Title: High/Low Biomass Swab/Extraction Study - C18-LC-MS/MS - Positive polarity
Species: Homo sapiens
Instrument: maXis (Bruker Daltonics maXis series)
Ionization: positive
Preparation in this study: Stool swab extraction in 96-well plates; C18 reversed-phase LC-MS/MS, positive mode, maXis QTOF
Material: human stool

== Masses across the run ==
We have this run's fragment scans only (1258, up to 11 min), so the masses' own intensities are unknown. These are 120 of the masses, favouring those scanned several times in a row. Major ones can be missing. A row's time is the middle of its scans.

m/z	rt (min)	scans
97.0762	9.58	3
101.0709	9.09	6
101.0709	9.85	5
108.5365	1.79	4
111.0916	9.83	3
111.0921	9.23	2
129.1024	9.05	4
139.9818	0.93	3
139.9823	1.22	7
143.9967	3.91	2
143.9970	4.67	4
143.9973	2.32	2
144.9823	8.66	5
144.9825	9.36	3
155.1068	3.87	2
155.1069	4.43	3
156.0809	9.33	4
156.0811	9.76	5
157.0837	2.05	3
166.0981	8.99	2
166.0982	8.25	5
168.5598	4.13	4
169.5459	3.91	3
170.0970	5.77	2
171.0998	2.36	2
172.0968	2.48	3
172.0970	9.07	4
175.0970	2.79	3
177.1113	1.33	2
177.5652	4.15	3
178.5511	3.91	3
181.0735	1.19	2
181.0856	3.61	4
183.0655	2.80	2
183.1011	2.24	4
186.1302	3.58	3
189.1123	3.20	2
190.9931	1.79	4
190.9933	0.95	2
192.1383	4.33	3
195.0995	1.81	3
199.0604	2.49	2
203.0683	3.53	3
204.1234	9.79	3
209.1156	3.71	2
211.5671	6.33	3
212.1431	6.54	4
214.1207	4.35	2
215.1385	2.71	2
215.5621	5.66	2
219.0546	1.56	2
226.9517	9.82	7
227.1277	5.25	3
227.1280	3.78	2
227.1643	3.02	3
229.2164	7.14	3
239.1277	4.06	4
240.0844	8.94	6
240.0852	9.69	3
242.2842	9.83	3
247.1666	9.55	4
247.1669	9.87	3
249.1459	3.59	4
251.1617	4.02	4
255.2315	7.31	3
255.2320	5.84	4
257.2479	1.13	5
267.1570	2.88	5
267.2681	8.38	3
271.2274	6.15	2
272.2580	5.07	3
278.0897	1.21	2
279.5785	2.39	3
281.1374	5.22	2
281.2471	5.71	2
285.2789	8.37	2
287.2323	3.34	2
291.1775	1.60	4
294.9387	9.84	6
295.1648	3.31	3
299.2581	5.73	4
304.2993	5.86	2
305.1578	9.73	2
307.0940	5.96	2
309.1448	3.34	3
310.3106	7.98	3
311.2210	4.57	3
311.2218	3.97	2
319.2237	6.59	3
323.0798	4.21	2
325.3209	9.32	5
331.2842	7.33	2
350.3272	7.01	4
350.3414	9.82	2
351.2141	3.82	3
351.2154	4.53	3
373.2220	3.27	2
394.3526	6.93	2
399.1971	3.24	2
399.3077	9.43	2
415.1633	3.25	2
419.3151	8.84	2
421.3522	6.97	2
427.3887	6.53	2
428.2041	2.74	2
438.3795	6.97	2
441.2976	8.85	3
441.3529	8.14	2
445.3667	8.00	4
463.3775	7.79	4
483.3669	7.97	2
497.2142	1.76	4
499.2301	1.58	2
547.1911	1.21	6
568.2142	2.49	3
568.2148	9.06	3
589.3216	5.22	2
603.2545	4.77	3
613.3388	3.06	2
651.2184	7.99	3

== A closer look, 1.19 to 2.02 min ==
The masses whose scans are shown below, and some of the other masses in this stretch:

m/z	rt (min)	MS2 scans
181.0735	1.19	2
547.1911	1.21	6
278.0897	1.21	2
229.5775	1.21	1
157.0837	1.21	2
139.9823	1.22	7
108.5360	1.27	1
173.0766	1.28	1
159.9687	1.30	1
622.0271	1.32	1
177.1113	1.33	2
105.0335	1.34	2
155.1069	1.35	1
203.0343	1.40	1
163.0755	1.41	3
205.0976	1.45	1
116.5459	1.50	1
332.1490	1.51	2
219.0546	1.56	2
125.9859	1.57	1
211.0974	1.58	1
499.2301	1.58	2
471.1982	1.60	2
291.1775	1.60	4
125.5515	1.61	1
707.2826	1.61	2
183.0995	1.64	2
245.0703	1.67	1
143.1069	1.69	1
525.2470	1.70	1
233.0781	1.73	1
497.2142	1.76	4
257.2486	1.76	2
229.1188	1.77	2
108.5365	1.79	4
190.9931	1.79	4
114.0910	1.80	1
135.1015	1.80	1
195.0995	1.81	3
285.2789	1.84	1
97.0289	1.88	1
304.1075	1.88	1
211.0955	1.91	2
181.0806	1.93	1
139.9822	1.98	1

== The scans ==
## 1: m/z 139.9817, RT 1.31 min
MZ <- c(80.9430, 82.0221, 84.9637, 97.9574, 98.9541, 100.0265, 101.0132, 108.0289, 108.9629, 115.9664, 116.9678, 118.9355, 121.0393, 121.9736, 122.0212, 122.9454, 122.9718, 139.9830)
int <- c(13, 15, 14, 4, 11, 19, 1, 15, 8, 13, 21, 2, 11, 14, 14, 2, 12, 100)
Likely inorganic or metal-containing ion. A better scan would help confirm this.

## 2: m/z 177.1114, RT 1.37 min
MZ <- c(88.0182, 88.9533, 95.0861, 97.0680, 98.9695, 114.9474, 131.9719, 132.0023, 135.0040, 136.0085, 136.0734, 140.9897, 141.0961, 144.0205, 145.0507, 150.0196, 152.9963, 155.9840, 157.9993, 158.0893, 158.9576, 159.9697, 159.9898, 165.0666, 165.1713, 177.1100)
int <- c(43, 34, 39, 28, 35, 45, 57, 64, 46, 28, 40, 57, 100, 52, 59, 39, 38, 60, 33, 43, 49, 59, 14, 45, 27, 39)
Best ion formula, uncertain: C8H17O4+. A better scan would help confirm this. Some main peaks are unassigned, so the spectrum may be mixed.

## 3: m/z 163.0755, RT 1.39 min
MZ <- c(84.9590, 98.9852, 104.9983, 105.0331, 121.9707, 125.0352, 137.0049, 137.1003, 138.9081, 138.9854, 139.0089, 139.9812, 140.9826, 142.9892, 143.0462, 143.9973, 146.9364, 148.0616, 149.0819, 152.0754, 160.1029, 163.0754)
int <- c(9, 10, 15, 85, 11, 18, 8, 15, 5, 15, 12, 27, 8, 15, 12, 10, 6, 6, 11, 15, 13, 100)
Likely formula C10H10O2 ([M+H]+, ion C10H11O2+).

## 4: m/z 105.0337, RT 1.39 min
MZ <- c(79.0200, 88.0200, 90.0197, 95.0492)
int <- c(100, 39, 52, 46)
Best ion formula, uncertain: C7H5O+. A better scan would help confirm this. Some main peaks are unassigned, so the spectrum may be mixed.

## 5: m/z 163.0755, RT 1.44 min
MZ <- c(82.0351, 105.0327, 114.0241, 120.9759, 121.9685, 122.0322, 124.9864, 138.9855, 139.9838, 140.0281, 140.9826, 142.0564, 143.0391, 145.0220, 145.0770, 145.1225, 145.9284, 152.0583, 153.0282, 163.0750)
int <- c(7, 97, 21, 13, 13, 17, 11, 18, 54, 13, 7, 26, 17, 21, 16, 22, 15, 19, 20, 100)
Best ion formula, uncertain: C10H11O2+. Some main peaks are unassigned, so the spectrum may be mixed.

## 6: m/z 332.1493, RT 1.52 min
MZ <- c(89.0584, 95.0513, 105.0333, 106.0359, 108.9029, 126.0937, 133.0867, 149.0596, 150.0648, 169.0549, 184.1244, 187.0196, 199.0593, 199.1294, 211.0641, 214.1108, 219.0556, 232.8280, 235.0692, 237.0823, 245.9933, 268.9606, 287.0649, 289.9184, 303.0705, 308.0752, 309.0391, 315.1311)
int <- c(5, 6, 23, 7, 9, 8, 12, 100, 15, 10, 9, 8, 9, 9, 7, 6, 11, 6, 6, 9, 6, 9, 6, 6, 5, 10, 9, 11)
Best ion formula, uncertain: C18H22NO5+.
Peaks:
105.0333 C7H5O+
149.0596 C9H9O2+
199.0593 C9H11O5+

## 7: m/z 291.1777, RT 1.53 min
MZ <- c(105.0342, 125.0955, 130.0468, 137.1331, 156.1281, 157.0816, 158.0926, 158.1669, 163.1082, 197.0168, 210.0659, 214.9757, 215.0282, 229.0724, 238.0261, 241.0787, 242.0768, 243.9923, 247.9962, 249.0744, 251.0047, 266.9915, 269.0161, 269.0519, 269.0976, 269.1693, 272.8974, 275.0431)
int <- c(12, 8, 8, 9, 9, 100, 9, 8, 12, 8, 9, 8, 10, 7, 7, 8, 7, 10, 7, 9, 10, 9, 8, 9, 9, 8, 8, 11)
Best ion formula, uncertain: C12H28NaO6+. This ion alone may not settle the call. Some main peaks are unassigned, so the spectrum may be mixed.

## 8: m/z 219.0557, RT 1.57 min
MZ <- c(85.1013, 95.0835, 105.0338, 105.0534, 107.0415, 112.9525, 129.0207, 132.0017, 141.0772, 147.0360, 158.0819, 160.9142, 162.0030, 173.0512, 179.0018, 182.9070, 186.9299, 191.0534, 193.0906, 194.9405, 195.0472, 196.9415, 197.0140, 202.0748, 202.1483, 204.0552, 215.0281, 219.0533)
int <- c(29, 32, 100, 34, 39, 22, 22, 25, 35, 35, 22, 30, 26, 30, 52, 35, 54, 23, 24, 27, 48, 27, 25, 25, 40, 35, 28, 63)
Mass differences fit CH2O2 to 173.0512.

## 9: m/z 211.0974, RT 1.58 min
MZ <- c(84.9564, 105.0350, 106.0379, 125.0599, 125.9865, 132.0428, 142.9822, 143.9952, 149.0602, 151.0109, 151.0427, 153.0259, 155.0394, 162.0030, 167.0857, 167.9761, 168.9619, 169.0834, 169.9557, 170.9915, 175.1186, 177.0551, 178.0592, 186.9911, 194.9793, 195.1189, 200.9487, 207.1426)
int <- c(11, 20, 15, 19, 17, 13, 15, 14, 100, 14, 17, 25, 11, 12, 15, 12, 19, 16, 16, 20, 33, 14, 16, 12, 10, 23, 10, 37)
Likely formula C11H14O4 ([M+H]+, ion C11H15O4+). Some main peaks are unassigned, so the spectrum may be mixed.

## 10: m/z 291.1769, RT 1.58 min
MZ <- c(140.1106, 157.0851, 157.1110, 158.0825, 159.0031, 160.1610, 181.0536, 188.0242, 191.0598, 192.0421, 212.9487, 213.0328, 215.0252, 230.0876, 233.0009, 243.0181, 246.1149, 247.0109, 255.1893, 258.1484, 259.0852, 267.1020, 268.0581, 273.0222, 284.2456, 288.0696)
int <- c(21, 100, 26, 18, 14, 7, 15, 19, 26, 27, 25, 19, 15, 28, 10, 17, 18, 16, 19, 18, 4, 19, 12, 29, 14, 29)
Best ion formula, uncertain: C12H28NaO6+. This ion alone may not settle the call. Some main peaks are unassigned, so the spectrum may be mixed.

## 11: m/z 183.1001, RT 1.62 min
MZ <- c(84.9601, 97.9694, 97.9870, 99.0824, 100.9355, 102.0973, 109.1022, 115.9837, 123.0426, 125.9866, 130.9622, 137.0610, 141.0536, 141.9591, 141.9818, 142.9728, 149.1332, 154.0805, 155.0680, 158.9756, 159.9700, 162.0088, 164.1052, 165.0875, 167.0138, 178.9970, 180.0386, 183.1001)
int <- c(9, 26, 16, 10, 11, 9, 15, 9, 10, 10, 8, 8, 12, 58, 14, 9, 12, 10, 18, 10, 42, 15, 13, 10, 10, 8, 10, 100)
Mass differences fit C2H4 to 155.0680, C3H6 to 141.0536.

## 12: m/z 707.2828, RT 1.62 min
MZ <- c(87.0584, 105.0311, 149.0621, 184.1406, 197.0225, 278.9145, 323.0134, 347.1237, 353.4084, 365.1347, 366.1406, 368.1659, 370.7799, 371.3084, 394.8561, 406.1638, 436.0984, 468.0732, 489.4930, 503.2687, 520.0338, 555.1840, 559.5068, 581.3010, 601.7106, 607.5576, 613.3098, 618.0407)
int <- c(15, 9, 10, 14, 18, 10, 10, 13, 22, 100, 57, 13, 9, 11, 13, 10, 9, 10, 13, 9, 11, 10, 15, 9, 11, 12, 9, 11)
Best ion formula, uncertain: C40H44NaO10+. This ion alone may not settle the call.
Peaks:
105.0311 C5H6NaO+
347.1237 C20H20NaO4+

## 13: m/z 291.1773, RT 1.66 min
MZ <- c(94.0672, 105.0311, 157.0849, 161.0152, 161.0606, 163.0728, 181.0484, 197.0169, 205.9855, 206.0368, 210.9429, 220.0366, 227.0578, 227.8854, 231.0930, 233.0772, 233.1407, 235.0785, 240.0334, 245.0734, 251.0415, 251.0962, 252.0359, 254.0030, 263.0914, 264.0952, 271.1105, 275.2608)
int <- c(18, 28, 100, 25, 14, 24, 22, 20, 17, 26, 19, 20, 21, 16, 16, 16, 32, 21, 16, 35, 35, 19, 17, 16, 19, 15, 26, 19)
Best ion formula, uncertain: C12H28NaO6+. This ion alone may not settle the call. Some main peaks are unassigned, so the spectrum may be mixed.

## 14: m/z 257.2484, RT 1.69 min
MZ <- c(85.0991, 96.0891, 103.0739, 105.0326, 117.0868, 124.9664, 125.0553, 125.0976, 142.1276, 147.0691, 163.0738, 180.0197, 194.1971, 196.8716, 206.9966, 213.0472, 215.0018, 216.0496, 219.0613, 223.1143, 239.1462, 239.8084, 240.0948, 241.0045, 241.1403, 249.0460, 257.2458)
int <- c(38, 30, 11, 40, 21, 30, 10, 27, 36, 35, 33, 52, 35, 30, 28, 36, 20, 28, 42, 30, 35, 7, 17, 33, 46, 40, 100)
Best ion formula, uncertain: C16H33O2+. A better scan would help confirm this. Some main peaks are unassigned, so the spectrum may be mixed.

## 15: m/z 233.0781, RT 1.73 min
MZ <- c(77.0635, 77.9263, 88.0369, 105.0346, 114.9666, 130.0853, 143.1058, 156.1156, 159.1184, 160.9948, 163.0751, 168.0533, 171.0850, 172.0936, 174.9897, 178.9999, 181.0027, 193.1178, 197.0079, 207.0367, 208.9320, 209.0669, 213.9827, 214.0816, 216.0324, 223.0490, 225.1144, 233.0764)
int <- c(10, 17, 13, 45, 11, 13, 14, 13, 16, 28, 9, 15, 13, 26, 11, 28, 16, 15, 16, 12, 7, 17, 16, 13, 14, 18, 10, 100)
Best ion formula, uncertain: C11H14NaO4+. This ion alone may not settle the call. Some main peaks are unassigned, so the spectrum may be mixed.

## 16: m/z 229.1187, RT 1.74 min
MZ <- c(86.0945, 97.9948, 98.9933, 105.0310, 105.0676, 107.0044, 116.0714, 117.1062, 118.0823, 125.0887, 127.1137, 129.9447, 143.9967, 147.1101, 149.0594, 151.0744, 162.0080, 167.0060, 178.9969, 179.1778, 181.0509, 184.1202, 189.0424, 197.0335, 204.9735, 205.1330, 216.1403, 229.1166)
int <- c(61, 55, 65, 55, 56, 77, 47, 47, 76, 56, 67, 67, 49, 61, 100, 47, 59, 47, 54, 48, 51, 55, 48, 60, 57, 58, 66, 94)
Best ion formula, uncertain: C10H17N2O4+. A better scan would help confirm this. Some main peaks are unassigned, so the spectrum may be mixed.

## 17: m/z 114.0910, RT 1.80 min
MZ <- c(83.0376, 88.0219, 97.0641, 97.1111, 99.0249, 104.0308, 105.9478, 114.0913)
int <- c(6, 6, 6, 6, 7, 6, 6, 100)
Best ion formula, uncertain: C6H12NO+. A better scan would help confirm this.

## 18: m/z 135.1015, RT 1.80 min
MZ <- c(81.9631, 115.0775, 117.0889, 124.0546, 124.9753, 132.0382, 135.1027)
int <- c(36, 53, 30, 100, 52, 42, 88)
Best ion formula, uncertain: C6H15O3+. A better scan would help confirm this. Some main peaks are unassigned, so the spectrum may be mixed.

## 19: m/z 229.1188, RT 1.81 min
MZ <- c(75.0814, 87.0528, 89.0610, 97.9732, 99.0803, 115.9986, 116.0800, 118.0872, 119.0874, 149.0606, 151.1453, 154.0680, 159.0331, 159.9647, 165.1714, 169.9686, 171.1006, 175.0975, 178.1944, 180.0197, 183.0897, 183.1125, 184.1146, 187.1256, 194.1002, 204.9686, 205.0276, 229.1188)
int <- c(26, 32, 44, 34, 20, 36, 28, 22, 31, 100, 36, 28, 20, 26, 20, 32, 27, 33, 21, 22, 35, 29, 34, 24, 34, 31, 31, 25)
Best ion formula, uncertain: C10H17N2O4+. A better scan would help confirm this. Some main peaks are unassigned, so the spectrum may be mixed.

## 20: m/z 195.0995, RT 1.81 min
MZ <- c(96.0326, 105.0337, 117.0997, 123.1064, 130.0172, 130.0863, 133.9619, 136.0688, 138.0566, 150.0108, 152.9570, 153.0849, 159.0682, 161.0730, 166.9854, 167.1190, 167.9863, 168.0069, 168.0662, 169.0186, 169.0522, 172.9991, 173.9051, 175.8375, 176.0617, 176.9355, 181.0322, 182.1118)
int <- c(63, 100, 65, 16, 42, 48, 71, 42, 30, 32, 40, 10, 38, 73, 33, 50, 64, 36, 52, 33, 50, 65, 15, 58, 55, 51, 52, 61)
Best ion formula, uncertain: C9H16NaO3+. This ion alone may not settle the call. Some main peaks are unassigned, so the spectrum may be mixed.

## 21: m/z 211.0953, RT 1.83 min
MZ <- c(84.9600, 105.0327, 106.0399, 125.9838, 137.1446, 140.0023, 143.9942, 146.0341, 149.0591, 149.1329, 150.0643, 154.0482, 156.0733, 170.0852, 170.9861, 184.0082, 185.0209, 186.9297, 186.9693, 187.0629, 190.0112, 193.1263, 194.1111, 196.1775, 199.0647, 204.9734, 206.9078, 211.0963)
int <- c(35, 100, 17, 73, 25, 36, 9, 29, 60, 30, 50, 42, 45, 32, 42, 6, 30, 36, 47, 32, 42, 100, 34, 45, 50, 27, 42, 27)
Best ion formula, uncertain: C11H15O4+. A better scan would help confirm this. Some main peaks are unassigned, so the spectrum may be mixed.

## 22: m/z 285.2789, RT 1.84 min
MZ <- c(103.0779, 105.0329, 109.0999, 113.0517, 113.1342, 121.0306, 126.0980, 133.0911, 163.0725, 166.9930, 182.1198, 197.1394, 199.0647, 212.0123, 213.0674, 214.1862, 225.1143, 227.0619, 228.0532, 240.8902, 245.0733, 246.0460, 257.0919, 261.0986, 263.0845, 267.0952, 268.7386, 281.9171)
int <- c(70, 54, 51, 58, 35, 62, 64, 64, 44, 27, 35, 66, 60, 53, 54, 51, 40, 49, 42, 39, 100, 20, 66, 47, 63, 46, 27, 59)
Best ion formula, uncertain: C18H37O2+. A better scan would help confirm this. Some main peaks are unassigned, so the spectrum may be mixed.

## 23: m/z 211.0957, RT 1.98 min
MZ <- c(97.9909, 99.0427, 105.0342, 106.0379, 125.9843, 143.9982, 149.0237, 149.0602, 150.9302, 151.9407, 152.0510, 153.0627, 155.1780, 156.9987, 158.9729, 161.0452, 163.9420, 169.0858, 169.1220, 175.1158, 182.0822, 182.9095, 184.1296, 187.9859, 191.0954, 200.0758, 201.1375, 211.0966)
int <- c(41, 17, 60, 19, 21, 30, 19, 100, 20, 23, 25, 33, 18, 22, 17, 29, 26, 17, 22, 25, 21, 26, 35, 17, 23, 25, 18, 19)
Composition C11H15O4+; not identified further. A better scan would help confirm this. Some main peaks are unassigned, so the spectrum may be mixed.

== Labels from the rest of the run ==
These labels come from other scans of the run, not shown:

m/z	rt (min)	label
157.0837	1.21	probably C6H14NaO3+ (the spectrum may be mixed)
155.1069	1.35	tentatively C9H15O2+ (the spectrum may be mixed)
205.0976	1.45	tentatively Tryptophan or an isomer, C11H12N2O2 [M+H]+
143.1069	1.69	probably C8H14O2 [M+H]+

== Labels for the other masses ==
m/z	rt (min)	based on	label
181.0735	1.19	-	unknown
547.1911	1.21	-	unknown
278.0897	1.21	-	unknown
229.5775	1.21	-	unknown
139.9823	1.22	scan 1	probably an inorganic or metal-containing ion
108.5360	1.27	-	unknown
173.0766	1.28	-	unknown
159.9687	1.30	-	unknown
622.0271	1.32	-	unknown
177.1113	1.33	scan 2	tentatively C8H17O4+ (the spectrum may be mixed)
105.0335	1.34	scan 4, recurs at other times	tentatively C7H5O+ (the spectrum may be mixed) (perhaps background, or a peak's tail)
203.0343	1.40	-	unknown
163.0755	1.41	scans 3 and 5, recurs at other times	probably C10H10O2 [M+H]+ (perhaps background, or a peak's tail)
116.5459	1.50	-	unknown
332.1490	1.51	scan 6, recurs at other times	tentatively C18H22NO5+ (perhaps background, or a peak's tail)
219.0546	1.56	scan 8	unknown
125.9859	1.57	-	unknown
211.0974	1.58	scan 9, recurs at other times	probably C11H14O4 [M+H]+ (the spectrum may be mixed) (perhaps background, or a peak's tail)
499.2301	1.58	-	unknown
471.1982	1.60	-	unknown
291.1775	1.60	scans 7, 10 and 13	tentatively C12H28NaO6+ (the spectrum may be mixed)
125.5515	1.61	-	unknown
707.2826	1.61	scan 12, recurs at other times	tentatively C40H44NaO10+ (perhaps background, or a peak's tail)
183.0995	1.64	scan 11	unknown
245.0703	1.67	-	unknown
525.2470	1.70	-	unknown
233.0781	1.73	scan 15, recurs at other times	tentatively C11H14NaO4+ (the spectrum may be mixed) (perhaps background, or a peak's tail)
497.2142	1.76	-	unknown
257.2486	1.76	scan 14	tentatively C16H33O2+ (the spectrum may be mixed)
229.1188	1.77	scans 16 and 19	tentatively C10H17N2O4+ (the spectrum may be mixed)
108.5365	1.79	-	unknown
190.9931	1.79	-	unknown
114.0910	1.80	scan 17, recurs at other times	tentatively C6H12NO+ (perhaps background, or a peak's tail)
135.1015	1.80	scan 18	tentatively C6H15O3+ (the spectrum may be mixed)
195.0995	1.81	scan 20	tentatively C9H16NaO3+ (the spectrum may be mixed)
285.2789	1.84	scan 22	tentatively C18H37O2+ (the spectrum may be mixed)
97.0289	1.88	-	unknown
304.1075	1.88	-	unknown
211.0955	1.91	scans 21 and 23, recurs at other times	tentatively C11H15O4+ (the spectrum may be mixed) (perhaps background, or a peak's tail)
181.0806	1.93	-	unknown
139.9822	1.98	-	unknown